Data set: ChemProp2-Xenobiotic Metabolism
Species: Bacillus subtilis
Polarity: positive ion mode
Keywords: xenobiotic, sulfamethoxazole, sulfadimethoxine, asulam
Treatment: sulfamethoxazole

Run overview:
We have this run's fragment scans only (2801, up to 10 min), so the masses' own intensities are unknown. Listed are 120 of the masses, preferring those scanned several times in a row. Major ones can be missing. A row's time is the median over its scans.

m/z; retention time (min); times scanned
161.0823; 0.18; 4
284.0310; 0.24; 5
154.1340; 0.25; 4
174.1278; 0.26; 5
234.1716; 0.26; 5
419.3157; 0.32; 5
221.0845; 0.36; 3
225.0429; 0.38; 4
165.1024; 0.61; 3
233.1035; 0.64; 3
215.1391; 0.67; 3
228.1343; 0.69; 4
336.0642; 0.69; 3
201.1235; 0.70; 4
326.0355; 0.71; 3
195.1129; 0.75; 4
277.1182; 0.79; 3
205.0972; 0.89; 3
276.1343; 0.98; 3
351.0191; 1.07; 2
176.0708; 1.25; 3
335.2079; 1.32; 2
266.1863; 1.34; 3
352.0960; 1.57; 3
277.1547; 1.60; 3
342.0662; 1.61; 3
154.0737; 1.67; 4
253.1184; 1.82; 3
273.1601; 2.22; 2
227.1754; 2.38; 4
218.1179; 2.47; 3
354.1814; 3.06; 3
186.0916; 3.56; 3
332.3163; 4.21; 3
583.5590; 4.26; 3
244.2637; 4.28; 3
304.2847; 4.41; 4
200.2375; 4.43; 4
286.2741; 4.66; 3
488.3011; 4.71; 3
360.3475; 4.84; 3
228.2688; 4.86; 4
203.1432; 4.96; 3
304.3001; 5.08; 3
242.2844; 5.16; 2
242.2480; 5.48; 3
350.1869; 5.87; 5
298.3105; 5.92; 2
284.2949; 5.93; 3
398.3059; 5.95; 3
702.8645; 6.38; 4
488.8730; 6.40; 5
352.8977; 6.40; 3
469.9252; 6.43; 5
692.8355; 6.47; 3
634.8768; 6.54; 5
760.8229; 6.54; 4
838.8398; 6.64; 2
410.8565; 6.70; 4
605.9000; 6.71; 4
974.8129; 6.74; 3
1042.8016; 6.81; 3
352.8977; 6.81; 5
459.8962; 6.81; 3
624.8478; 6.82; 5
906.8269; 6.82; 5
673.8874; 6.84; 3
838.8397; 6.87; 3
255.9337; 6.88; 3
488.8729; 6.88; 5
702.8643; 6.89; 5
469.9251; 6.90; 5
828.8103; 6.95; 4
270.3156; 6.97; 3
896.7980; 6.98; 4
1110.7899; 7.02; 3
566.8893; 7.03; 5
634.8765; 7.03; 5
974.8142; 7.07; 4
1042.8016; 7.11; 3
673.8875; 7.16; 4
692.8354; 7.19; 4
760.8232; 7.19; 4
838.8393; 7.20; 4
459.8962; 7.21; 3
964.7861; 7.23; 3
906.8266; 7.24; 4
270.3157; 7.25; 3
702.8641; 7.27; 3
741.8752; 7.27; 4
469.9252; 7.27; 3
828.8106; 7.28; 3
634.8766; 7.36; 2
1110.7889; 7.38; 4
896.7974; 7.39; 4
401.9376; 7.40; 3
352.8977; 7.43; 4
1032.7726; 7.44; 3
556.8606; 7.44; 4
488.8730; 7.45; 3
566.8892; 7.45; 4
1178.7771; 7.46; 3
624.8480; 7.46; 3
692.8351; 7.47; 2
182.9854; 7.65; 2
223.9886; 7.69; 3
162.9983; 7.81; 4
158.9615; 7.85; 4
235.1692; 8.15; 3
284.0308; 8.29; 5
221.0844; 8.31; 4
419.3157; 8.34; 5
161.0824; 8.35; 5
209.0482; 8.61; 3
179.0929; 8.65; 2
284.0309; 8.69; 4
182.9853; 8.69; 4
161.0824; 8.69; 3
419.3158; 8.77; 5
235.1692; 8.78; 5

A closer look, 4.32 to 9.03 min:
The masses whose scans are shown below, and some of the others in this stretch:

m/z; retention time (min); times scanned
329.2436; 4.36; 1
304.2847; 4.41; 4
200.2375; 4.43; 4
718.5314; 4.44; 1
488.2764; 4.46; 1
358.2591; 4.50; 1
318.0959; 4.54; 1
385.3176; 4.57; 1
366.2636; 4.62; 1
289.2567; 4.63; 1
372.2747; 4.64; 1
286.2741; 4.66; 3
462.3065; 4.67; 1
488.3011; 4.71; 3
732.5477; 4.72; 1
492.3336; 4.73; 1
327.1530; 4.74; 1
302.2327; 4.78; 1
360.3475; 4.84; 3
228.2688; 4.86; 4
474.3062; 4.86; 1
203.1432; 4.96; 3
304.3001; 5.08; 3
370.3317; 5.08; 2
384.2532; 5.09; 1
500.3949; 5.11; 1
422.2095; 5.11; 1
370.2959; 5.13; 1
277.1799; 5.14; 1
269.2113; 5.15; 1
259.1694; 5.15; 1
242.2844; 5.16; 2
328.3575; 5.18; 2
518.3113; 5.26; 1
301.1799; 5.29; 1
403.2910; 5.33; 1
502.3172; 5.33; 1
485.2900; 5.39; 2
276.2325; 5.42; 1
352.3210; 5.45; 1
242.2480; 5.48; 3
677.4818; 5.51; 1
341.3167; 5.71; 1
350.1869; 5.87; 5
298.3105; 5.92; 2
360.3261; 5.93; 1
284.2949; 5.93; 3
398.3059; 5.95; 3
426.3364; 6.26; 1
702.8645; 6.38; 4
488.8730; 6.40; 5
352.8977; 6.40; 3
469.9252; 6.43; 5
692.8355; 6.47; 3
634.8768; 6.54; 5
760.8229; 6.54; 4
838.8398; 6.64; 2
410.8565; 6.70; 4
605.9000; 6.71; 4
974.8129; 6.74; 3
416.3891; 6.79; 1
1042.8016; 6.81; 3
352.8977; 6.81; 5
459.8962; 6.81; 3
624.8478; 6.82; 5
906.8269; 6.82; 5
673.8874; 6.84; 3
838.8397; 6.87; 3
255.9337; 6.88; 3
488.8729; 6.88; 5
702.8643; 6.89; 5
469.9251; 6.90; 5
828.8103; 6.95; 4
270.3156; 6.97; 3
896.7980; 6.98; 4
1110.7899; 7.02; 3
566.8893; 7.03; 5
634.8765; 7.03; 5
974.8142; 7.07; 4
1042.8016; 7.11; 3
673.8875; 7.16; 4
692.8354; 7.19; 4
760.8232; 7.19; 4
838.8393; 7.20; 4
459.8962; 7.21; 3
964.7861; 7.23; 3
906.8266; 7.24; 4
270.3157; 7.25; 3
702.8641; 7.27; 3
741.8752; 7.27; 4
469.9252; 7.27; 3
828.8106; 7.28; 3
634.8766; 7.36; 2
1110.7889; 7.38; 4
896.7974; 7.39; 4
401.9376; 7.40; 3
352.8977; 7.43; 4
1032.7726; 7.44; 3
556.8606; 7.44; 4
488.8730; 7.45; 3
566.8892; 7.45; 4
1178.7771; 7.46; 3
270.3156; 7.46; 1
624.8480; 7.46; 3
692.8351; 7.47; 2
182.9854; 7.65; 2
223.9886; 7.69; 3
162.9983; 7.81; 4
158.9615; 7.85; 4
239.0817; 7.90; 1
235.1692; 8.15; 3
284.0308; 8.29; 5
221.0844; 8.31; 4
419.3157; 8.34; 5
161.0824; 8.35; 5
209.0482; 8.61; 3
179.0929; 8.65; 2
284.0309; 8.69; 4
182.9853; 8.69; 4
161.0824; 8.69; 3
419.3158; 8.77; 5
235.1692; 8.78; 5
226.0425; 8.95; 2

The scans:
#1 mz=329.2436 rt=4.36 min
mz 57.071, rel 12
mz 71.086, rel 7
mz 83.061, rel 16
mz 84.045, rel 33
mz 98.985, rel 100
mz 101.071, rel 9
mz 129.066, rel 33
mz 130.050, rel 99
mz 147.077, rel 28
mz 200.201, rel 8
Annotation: [M+H]+ of C17H32N2O4; probably 5-amino-2-(dodecanoylamino)-5-oxopentanoic acid, CCCCCCCCCCCC(=O)NC(CCC(N)=O)C(=O)O or a near isomer. Class: Carboxylic acids and derivatives.
Peak formulas, by exact mass:
57.071 = C4H9+
71.086 = C5H11+
83.061 = C4H7N2+
84.045 = C4H6NO+
101.071 = C4H9N2O+
129.066 = C5H9N2O2+
130.050 = C5H8NO3+ (loss of C12H25NO)
147.077 = C5H11N2O3+ (loss of C12H22O)
200.201 = C12H26NO+ (loss of C5H7NO3)

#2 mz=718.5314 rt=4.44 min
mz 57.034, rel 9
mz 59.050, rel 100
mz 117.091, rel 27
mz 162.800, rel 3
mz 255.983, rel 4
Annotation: Likely formula C35H72O13 ([M+NH4]+, ion C35H76NO13+).
Peak formulas, by exact mass:
57.034 = C3H5O+
59.050 = C3H7O+
117.091 = C6H13O2+
Candidates for C35H72O13 [M+NH4]+, with the chance of each:
CC(O)COC(C)COC(C)COC(C)COC(C)COC(C)COC(C)COC(C)COC(C)COC(C)COC(C)COCCO (in silico) (11%)
CC(CO)OCC(C)OCC(C)OCC(C)OCC(C)OCC(C)OCC(C)OCC(C)OCC(C)OCC(C)OCC(C)OCCO (in silico) (9%)
none of these (80%)

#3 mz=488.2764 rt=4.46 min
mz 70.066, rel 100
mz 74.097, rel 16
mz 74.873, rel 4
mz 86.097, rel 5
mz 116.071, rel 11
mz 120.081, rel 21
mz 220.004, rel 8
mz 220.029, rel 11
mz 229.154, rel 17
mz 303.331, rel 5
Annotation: Likely formula C26H37N3O6 ([M+H]+, ion C26H38N3O6+).
Peak formulas, by exact mass:
70.066 = C4H8N+
74.097 = C4H12N+
86.097 = C5H12N+
116.071 = C5H10NO2+
120.081 = C8H10N+
229.154 = C11H21N2O3+

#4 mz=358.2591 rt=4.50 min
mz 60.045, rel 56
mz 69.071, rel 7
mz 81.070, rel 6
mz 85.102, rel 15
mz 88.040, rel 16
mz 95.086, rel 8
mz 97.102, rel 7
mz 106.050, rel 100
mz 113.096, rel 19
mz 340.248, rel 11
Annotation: Likely formula C19H35NO5 ([M+H]+, ion C19H36NO5+).
Peak formulas, by exact mass:
60.045 = C2H6NO+
69.071 = C5H9+
81.070 = C6H9+
85.102 = C6H13+
88.040 = C3H6NO2+
95.086 = C7H11+
97.102 = C7H13+
106.050 = C3H8NO3+
113.096 = C7H13O+
Candidates for C19H35NO5 [M+H]+, with the chance of each:
CCCCCCC(=O)CCCCCCCCC(=O)NC(CO)C(=O)O (in silico) (9%)
CCCCCCCC(=O)CCCCCCCC(=O)NC(CO)C(=O)O (in silico) (3%)
none of these (88%)

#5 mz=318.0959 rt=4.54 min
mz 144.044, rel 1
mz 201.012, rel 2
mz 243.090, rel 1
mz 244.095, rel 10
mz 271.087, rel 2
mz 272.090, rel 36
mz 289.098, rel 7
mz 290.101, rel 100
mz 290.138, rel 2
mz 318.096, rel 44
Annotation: Ion formula C19H13N2O3+; adduct and structure open. What was isolated is the M+1 isotope of that ion.

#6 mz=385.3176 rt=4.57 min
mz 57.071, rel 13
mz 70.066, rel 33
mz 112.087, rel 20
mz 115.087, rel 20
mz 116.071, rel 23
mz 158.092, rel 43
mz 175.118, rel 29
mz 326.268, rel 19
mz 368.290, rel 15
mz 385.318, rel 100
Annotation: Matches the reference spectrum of C14:0 N-Acyl Arginine. Formula C20H40N4O3, ion [M+H]+, structure CCCCCCCCCCCCCC(=O)NC(CCCN=C(N)N)C(=O)O. Chain, branch and double-bond positions are not determined.
Peak formulas, by exact mass:
57.071 = C4H9+
70.066 = C4H8N+
112.087 = C5H10N3+
115.087 = C5H11N2O+
116.071 = C5H10NO2+
158.092 = C6H12N3O2+
175.118 = C6H15N4O2+
385.318 = precursor

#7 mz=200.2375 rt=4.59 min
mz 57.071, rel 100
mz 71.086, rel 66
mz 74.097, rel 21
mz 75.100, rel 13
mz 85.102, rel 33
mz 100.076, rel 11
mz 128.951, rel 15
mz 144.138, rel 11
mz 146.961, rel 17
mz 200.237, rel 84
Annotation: Best ion formula, uncertain: C13H30N+. This spectrum alone may not be enough to confirm it.
Peak formulas, by exact mass:
57.071 = C4H9+ (loss of C9H21N)
71.086 = C5H11+ (loss of C8H19N)
74.097 = C4H12N+ (loss of C9H18)
85.102 = C6H13+ (loss of C7H17N)
200.237 = precursor

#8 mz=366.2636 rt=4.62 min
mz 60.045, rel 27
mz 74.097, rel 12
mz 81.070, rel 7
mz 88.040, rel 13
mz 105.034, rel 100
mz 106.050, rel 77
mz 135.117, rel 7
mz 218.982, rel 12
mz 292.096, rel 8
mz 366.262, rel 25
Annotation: Likely formula C21H35NO4 ([M+H]+, ion C21H36NO4+). Class: Carboxylic acids and derivatives.
Peak formulas, by exact mass:
60.045 = C2H6NO+
74.097 = C4H12N+
81.070 = C6H9+
88.040 = C3H6NO2+
105.034 = C7H5O+
106.050 = C3H8NO3+
135.117 = C10H15+
366.262 = precursor

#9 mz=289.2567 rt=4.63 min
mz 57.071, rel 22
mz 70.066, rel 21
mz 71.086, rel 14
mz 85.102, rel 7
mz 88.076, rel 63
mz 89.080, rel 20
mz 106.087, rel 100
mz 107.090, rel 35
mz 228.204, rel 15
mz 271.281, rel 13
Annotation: [M+H]+ of C16H33NO3; probably Lauryl diethanolamide, CCCCCCCCCCCC(=O)N(CCO)CCO or a near isomer. Class: Fatty Acyls. What was isolated is the M+1 isotope of that ion.

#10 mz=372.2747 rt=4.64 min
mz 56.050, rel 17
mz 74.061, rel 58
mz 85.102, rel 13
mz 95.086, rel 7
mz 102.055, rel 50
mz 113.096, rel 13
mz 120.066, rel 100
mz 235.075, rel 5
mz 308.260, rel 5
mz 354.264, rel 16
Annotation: Likely formula C20H37NO5 ([M+H]+, ion C20H38NO5+).
Peak formulas, by exact mass:
56.050 = C3H6N+
74.061 = C3H8NO+
85.102 = C6H13+
95.086 = C7H11+
102.055 = C4H8NO2+
113.096 = C7H13O+
120.066 = C4H10NO3+
308.260 = C19H34NO2+ (loss of CH2O2 + H2O)
354.264 = C20H36NO4+ (loss of H2O)

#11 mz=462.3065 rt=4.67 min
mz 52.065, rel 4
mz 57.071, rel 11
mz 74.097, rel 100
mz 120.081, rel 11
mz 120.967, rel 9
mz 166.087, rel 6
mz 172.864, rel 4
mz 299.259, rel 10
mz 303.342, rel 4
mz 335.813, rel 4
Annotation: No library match. Formula: undetermined. Small ions: 166.087 C9H12NO2+, 120.081 C8H10N+.

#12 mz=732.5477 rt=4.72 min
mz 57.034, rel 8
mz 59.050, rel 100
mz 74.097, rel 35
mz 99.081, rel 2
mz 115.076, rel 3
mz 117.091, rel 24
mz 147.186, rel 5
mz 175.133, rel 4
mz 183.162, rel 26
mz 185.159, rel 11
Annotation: Ion formula C36H78NO13+; adduct and structure open.
Peak formulas, by exact mass:
57.034 = C3H5O+
59.050 = C3H7O+
117.091 = C6H13O2+
175.133 = C9H19O3+

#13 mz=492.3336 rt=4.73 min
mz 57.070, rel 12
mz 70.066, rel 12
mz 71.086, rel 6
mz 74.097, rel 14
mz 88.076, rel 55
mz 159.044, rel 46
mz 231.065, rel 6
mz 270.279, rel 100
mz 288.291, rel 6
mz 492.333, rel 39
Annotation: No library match. Formula: undetermined. Small ions: 88.076 C4H10NO+, 74.097 C4H12N+, 70.066 C4H8N+, 57.070 C4H9+.

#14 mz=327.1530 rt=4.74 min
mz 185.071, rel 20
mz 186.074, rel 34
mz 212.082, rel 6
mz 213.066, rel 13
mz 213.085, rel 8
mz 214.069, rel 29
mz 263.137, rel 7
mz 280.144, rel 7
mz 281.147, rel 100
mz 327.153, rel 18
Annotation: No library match. Formula candidates: C13H24N2NaO6+ 0.13. Precursor loses CH2O2 to 281.147.

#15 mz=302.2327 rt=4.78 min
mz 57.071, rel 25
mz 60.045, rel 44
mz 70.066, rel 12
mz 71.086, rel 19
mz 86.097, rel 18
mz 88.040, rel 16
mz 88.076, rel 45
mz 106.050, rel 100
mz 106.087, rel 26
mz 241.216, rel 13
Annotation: Tentatively Ser-C13:0, CCCCCCCCCCCCC(=O)NC(CO)C(=O)O or a related isomer (C16H31NO4, [M+H]+). The candidate was generated in silico.
Peak formulas, by exact mass:
57.071 = C4H9+
60.045 = C2H6NO+
70.066 = C4H8N+
71.086 = C5H11+
86.097 = C5H12N+
88.040 = C3H6NO2+
88.076 = C4H10NO+
106.050 = C3H8NO3+ (loss of C13H24O)
106.087 = C4H12NO2+ (loss of C12H20O2)
241.216 = C15H29O2+ (loss of CH3NO2)

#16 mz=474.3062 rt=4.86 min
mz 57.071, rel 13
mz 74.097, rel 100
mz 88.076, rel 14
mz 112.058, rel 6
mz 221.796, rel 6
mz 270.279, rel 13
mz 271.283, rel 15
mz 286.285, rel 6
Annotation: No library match. Formula candidates: C24H44NO8+ 0.53. Assuming C24H44NO8+: assigned ions: 270.279 C17H36NO+, 57.071 C4H9+.

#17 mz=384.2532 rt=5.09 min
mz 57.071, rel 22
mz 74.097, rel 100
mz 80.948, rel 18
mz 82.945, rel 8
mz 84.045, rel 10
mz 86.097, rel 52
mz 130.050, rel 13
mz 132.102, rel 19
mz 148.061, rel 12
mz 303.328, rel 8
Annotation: [M+H]+ of C24H33NO3; probably guineensine, CC(C)CNC(=O)C=CC=CCCCCCCC=Cc1ccc2c(c1)OCO2 or a near isomer.
Peak formulas, by exact mass:
57.071 = C4H9+
74.097 = C4H12N+
84.045 = C4H6NO+
86.097 = C5H12N+
130.050 = C5H8NO3+
132.102 = C6H14NO2+
Candidates for C24H33NO3 [M+H]+, with the chance of each:
guineensine, CC(C)CNC(=O)C=CC=CCCCCCCC=Cc1ccc2c(c1)OCO2 (49%)
none of these (51%)

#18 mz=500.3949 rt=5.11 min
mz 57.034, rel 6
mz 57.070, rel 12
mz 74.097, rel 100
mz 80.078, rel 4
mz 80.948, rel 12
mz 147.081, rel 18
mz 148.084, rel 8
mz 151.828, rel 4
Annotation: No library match. Formula candidates: C28H54NO6+ 0.75. Assuming C28H54NO6+: assigned product ions: 147.081 C10H11O+, 74.097 C4H12N+, 57.070 C4H9+, 57.034 C3H5O+.

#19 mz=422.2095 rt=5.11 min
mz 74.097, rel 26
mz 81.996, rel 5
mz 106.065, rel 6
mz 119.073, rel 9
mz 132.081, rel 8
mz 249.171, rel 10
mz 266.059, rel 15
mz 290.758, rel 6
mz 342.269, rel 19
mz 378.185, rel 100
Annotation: Appears at about the same time as scan 17, and together they fit one molecule, C24H33NO3, as [M+H]+ there and [M+K]+ here. Tentatively guineensine, CC(C)CNC(=O)C=CC=CCCCCCCC=Cc1ccc2c(c1)OCO2 or a related isomer (C24H33NO3, [M+K]+). Another ion of the same compound would help confirm this.
Peak formulas, by exact mass:
74.097 = C4H12N+
106.065 = C7H8N+
132.081 = C9H10N+
266.059 = C14H13KNO2+ (loss of C10H20O)
378.185 = C22H29KNO2+ (loss of C2H4O)

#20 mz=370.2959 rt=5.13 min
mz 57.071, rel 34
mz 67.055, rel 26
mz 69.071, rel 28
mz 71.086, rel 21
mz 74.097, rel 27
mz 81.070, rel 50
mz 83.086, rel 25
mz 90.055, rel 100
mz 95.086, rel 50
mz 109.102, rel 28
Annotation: Ion formula C21H40NO4+; adduct and structure open. Class: Carboxylic acids and derivatives.
Peak formulas, by exact mass:
57.071 = C4H9+
67.055 = C5H7+
69.071 = C5H9+
71.086 = C5H11+
74.097 = C4H12N+
81.070 = C6H9+
83.086 = C6H11+
90.055 = C3H8NO2+
95.086 = C7H11+
109.102 = C8H13+

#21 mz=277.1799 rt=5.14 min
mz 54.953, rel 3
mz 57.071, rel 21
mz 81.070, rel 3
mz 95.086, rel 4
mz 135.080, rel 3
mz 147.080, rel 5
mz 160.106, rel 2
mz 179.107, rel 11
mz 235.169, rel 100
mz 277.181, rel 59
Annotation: Ion formula C17H25O3+; adduct and structure open. Possibly formed in the source.
Peak formulas, by exact mass:
57.071 = C4H9+
147.080 = C10H11O+ (loss of C7H14O2)
179.107 = C11H15O2+ (loss of C6H10O)
235.169 = C15H23O2+ (loss of C2H2O)
277.181 = precursor

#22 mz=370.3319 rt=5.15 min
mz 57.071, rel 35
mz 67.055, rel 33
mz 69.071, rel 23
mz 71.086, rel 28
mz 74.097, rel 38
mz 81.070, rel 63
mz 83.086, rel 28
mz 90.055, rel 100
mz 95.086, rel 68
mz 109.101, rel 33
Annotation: Ion formula C22H44NO3+; adduct and structure open. Class: Carboxylic acids and derivatives.
Peak formulas, by exact mass:
57.071 = C4H9+
67.055 = C5H7+
69.071 = C5H9+
71.086 = C5H11+
74.097 = C4H12N+
81.070 = C6H9+
83.086 = C6H11+
90.055 = C3H8NO2+
95.086 = C7H11+
109.101 = C8H13+

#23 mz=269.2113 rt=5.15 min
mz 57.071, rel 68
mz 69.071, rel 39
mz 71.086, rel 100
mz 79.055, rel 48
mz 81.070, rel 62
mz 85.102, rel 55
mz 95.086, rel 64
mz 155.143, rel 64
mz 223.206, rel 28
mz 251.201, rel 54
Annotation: Ion formula C16H29O3+; adduct and structure open.
Peak formulas, by exact mass:
57.071 = C4H9+
69.071 = C5H9+
71.086 = C5H11+ (loss of C11H18O3)
79.055 = C6H7+ (loss of C10H22O3)
81.070 = C6H9+ (loss of C10H20O3)
85.102 = C6H13+ (loss of C10H16O3)
95.086 = C7H11+ (loss of C9H18O3)
155.143 = C10H19O+ (loss of C6H10O2)
223.206 = C15H27O+ (loss of CH2O2)
251.201 = C16H27O2+ (loss of H2O)

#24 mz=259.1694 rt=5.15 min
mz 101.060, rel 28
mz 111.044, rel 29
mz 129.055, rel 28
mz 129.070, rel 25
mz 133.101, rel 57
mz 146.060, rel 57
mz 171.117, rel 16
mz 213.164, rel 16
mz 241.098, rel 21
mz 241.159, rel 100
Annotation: Ion formula C17H23O2+; adduct and structure open.
Peak formulas, by exact mass:
101.060 = C5H9O2+ (loss of C12H14)
111.044 = C6H7O2+ (loss of C11H16)
129.070 = C10H9+ (loss of C7H14O2)
133.101 = C10H13+ (loss of C7H10O2)
171.117 = C13H15+ (loss of C4H8O2)
213.164 = C16H21+ (loss of CH2O2)
241.159 = C17H21O+ (loss of H2O)
Candidates for C17H22O2 [M+H]+, with the chance of each:
Cicutoxin, CCCC(O)C=CC=CC=CC#CC#CCCCO (7%)
none of these (93%)

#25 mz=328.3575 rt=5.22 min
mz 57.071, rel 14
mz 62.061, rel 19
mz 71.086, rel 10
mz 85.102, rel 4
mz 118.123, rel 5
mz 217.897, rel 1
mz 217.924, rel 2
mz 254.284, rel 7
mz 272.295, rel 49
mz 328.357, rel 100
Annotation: Likely formula C21H45NO ([M+H]+, ion C21H46NO+). Class: Organonitrogen compounds.
Peak formulas, by exact mass:
57.071 = C4H9+
62.061 = C2H8NO+
71.086 = C5H11+
85.102 = C6H13+
118.123 = C6H16NO+
254.284 = C17H36N+ (loss of C4H10O)
272.295 = C17H38NO+ (loss of C4H8)
328.357 = precursor

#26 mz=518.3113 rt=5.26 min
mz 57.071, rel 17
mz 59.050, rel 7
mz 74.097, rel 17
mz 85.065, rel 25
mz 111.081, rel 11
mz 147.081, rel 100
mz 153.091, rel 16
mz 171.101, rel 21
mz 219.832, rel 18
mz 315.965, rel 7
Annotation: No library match. Formula candidates: C29H44NO7+ 0.44. Small ions: 171.101 C9H15O3+, 111.081 C7H11O+, 74.097 C4H12N+.

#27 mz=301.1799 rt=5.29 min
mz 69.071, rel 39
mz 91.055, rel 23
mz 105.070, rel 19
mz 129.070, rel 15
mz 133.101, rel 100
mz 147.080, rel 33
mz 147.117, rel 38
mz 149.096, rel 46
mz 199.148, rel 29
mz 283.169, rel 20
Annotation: Ion formula C19H25O3+; adduct and structure open.
Peak formulas, by exact mass:
69.071 = C5H9+
91.055 = C7H7+
105.070 = C8H9+ (loss of C11H16O3)
129.070 = C10H9+ (loss of C9H16O3)
133.101 = C10H13+ (loss of C9H12O3)
147.080 = C10H11O+ (loss of C9H14O2)
147.117 = C11H15+ (loss of C8H10O3)
149.096 = C10H13O+ (loss of C9H12O2)
199.148 = C15H19+ (loss of C4H6O3)
283.169 = C19H23O2+ (loss of H2O)

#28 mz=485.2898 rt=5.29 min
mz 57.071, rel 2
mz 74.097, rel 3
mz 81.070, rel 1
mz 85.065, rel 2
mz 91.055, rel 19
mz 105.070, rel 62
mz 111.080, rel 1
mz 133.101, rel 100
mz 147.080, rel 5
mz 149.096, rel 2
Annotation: Ion formula C29H41O6+; adduct and structure open. Class: Benzene and substituted derivatives.
Peak formulas, by exact mass:
91.055 = C7H7+
105.070 = C8H9+
133.101 = C10H13+
147.080 = C10H11O+

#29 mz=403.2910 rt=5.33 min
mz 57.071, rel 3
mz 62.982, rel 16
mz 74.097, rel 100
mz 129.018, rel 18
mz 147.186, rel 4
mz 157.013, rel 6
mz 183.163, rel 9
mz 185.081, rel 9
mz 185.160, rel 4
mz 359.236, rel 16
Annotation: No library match. Formula: undetermined. Small ions: 157.013 C6H5O5+, 129.018 C5H5O4+.

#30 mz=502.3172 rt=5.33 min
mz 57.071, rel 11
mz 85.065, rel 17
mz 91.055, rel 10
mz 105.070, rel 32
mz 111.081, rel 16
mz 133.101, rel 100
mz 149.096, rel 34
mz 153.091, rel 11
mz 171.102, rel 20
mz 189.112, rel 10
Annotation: [M+NH4]+ of C29H40O6, probably CCCc1ccc(C2OC(C(O)CO)C3OC(c4ccc(CCC)cc4)OC(CCC)C3O2)cc1.
Peak formulas, by exact mass:
57.071 = C4H9+
85.065 = C5H9O+
91.055 = C7H7+ benzyl/tropylium
105.070 = C8H9+
111.081 = C7H11O+
133.101 = C10H13+
149.096 = C10H13O+
153.091 = C9H13O2+
171.102 = C9H15O3+
189.112 = C9H17O4+
Candidates for C29H40O6 [M+NH4]+, with the chance of each:
CCCc1ccc(C2OC(C(O)CO)C3OC(c4ccc(CCC)cc4)OC(CCC)C3O2)cc1 (79%)
none of these (21%)

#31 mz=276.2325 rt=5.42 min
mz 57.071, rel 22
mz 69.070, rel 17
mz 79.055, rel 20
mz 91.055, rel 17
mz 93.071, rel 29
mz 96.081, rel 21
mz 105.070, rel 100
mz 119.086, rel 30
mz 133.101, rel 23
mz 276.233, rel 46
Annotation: Ion formula C18H30NO+; adduct and structure open.
Peak formulas, by exact mass:
57.071 = C4H9+
69.070 = C5H9+
79.055 = C6H7+ (loss of C12H23NO)
91.055 = C7H7+ (loss of C11H23NO)
93.071 = C7H9+ (loss of C11H21NO)
96.081 = C6H10N+ (loss of C12H20O)
105.070 = C8H9+ (loss of C10H21NO)
119.086 = C9H11+ (loss of C9H19NO)
133.101 = C10H13+ (loss of C8H17NO)
276.233 = precursor

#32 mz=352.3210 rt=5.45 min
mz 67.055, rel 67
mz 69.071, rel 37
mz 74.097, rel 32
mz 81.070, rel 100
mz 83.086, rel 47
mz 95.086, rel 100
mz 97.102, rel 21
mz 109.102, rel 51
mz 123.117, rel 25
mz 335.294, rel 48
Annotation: Ion formula C22H42NO2+; adduct and structure open. Class: Fatty Acyls.
Peak formulas, by exact mass:
67.055 = C5H7+
69.071 = C5H9+
81.070 = C6H9+
83.086 = C6H11+
95.086 = C7H11+
97.102 = C7H13+
109.102 = C8H13+
123.117 = C9H15+
335.294 = C22H39O2+ (loss of NH3)

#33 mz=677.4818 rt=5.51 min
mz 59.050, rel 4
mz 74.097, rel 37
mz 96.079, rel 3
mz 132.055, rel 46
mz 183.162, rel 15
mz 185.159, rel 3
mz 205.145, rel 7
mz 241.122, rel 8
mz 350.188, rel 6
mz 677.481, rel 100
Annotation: Best ion formula, uncertain: C34H70NaO11+. Another ion of the same compound would help confirm this.

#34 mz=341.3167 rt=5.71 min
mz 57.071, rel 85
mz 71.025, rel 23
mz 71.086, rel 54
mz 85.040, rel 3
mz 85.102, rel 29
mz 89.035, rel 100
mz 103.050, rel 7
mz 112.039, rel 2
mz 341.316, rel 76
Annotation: Likely formula C20H40N2O2 ([M+H]+, ion C20H41N2O2+).
Peak formulas, by exact mass:
57.071 = C4H9+
71.025 = C2H3N2O+
71.086 = C5H11+
85.102 = C6H13+
89.035 = C2H5N2O2+
103.050 = C3H7N2O2+
341.316 = precursor

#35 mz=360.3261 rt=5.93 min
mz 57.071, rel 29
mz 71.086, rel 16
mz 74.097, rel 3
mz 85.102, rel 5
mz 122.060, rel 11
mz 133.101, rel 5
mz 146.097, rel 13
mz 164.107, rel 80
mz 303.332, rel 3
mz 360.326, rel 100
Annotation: Ion formula C24H42NO+; adduct and structure open.
Peak formulas, by exact mass:
57.071 = C4H9+
71.086 = C5H11+
85.102 = C6H13+
122.060 = C7H8NO+
133.101 = C10H13+
146.097 = C10H12N+
164.107 = C10H14NO+ (loss of C14H28)
360.326 = precursor

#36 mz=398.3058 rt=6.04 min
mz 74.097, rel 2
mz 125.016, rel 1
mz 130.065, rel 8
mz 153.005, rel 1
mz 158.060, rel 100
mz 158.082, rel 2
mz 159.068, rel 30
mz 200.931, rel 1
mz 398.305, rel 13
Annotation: Best ion formula, uncertain: C26H40NO2+.
Peak formulas, by exact mass:
130.065 = C9H8N+
158.060 = C10H8NO+
159.068 = C10H9NO+•
398.305 = precursor
Candidates for C26H39NO2 [M+H]+, with the chance of each:
CCCCCCCCCCCCCCCC(=O)OCc1ccc2cccnc2c1 (in silico) (5%)
quinolin-4-ylmethyl hexadecanoate, CCCCCCCCCCCCCCCC(=O)OCc1ccnc2ccccc12 (5%)
none of these (90%)

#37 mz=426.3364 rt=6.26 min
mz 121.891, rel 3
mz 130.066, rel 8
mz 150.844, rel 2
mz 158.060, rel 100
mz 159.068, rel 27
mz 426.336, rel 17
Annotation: Ion formula C28H44NO2+; adduct and structure open.
Peak formulas, by exact mass:
130.066 = C9H8N+
158.060 = C10H8NO+
159.068 = C10H9NO+•
426.336 = precursor

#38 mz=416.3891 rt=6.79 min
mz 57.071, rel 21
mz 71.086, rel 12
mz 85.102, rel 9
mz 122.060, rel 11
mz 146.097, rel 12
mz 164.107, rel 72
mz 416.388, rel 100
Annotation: Likely formula C28H49NO ([M+H]+, ion C28H50NO+).
Peak formulas, by exact mass:
57.071 = C4H9+
71.086 = C5H11+
85.102 = C6H13+
122.060 = C7H8NO+
146.097 = C10H12N+
164.107 = C10H14NO+
416.388 = precursor

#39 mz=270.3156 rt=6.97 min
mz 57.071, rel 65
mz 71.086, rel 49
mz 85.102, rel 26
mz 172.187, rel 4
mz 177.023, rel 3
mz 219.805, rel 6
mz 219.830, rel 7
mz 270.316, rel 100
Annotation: Ion formula C18H40N+; adduct and structure open. Class: Organonitrogen compounds.
Peak formulas, by exact mass:
57.071 = C4H9+
71.086 = C5H11+ (loss of C13H29N)
85.102 = C6H13+ (loss of C12H27N)
270.316 = precursor

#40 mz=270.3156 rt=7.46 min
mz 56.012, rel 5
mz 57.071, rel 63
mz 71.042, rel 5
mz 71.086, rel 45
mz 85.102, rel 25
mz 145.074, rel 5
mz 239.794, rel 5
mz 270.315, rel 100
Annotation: Ion formula C18H40N+; adduct and structure open. Class: Organonitrogen compounds.
Peak formulas, by exact mass:
57.071 = C4H9+
71.086 = C5H11+ (loss of C13H29N)
85.102 = C6H13+ (loss of C12H27N)
270.315 = precursor

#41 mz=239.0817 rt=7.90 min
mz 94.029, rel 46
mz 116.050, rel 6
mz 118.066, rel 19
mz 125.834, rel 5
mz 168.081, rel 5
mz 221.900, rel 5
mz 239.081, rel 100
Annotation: Likely formula C14H10N2O2 ([M+H]+, ion C14H11N2O2+).
Peak formulas, by exact mass:
94.029 = C5H4NO+ (loss of C9H7NO)
116.050 = C8H6N+ (loss of C6H5NO2)
118.066 = C8H8N+ (loss of C6H3NO2)
168.081 = C12H10N+ (loss of C2HNO2)
239.081 = precursor

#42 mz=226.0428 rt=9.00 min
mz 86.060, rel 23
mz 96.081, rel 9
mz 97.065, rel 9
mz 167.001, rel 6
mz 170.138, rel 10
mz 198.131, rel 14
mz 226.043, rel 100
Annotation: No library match. Formula: undetermined.

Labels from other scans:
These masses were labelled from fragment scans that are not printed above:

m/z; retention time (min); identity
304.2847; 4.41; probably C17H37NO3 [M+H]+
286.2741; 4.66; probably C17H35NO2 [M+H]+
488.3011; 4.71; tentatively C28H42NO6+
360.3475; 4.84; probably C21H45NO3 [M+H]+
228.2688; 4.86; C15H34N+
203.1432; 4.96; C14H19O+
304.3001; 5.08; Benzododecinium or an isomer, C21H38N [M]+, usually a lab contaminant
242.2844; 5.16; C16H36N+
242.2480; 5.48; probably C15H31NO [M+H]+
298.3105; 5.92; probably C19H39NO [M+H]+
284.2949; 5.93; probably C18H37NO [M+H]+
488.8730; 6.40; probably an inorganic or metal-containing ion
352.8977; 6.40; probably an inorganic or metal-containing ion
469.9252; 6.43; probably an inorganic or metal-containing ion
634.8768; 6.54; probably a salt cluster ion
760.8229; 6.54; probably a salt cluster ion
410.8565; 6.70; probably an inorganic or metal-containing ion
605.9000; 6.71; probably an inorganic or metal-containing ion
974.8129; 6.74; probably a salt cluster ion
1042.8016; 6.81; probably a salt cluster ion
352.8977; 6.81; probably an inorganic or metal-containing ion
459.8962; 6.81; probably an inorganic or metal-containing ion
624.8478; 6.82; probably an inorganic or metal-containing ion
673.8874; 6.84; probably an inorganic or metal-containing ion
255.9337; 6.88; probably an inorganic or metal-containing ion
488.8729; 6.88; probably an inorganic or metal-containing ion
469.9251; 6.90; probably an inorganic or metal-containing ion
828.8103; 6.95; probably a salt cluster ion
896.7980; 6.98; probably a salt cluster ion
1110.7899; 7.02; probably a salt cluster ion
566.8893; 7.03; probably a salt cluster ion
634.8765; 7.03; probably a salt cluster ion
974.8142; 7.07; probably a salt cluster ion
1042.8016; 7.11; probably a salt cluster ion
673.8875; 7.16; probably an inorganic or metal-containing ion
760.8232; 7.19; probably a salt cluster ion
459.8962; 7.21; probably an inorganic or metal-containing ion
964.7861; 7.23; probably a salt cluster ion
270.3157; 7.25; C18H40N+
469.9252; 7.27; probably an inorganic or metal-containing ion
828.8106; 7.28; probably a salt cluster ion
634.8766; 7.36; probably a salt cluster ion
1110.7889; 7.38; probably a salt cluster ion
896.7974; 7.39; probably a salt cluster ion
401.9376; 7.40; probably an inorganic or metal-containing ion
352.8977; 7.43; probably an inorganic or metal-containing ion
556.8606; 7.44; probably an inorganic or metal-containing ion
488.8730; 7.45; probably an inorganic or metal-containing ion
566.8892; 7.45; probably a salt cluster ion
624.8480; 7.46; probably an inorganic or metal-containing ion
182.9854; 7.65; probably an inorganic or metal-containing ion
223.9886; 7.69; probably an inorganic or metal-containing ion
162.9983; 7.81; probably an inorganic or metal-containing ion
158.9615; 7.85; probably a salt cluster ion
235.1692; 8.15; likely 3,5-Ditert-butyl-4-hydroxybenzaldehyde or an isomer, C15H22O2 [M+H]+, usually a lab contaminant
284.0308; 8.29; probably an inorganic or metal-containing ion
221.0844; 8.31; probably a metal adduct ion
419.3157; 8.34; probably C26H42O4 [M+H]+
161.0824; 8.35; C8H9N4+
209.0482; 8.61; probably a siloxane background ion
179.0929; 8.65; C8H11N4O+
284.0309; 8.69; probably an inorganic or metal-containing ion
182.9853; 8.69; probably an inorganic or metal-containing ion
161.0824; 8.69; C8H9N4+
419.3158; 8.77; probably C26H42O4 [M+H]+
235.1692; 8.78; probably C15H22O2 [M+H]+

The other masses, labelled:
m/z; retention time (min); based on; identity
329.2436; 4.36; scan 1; likely 5-amino-2-(dodecanoylamino)-5-oxopentanoic acid or an isomer, C17H32N2O4 [M+H]+
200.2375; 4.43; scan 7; tentatively C13H30N+
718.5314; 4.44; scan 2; probably C35H72O13 [M+NH4]+
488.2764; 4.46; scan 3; probably C26H37N3O6 [M+H]+
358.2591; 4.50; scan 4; probably C19H35NO5 [M+H]+
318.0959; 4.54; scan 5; perhaps an isotope peak of C19H13N2O3+
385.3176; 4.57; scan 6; putatively C14:0 N-Acyl Arginine or an isomer, C20H40N4O3 [M+H]+
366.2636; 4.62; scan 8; probably C21H35NO4 [M+H]+
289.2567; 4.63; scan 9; perhaps an isotope peak of C16H34NO3+
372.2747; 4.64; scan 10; probably C20H37NO5 [M+H]+
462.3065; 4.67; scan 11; unknown
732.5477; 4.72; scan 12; C36H78NO13+
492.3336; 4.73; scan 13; unknown
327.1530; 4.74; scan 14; unknown
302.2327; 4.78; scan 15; tentatively Ser-C13:0 or an isomer, C16H31NO4 [M+H]+
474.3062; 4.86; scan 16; unknown
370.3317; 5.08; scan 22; C22H44NO3+
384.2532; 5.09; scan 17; likely guineensine or an isomer, C24H33NO3 [M+H]+
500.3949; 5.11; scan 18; unknown
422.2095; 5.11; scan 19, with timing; probably [M+K]+ of the molecule that gives 384.2532 (likely guineensine or an isomer)
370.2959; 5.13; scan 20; C21H40NO4+
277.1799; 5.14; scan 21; C17H25O3+
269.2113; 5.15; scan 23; C16H29O3+
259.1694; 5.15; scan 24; C17H23O2+
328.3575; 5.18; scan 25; probably C21H45NO [M+H]+
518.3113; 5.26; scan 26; unknown
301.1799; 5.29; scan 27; C19H25O3+
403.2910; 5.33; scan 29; unknown
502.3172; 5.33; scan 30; likely CCCc1ccc(C2OC(C(O)CO)C3OC(c4ccc(CCC)cc4)OC(CCC)C3O2)cc1, C29H40O6 [M+NH4]+
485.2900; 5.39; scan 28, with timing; probably [M+H]+ of the molecule that gives 502.3172 (C29H40O6)
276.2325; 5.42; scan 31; C18H30NO+
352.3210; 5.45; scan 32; C22H42NO2+
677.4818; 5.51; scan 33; tentatively C34H70NaO11+
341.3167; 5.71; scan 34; probably C20H40N2O2 [M+H]+
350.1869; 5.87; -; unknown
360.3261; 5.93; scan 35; C24H42NO+
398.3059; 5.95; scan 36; tentatively C26H40NO2+
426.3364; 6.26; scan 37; C28H44NO2+
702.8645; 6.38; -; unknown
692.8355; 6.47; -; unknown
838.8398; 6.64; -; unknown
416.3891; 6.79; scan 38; probably C28H49NO [M+H]+
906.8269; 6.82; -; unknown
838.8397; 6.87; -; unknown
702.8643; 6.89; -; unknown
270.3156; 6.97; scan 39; C18H40N+
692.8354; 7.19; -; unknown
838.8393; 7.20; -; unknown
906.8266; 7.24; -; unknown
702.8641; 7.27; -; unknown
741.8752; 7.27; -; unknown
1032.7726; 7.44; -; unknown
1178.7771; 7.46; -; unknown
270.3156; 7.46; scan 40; C18H40N+
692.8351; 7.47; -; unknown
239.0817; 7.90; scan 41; probably C14H10N2O2 [M+H]+
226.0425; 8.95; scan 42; unknown

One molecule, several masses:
- At 5.09 min, 2 masses probably come from one molecule, likely guineensine or an isomer (C24H33NO3): 384.2532 [M+H]+ and 422.2095 [M+K]+.
- At 5.33 min, 2 masses probably come from one molecule, likely CCCc1ccc(C2OC(C(O)CO)C3OC(c4ccc(CCC)cc4)OC(CCC)C3O2)cc1 (C29H40O6): 502.3172 [M+NH4]+ and 485.2900 [M+H]+.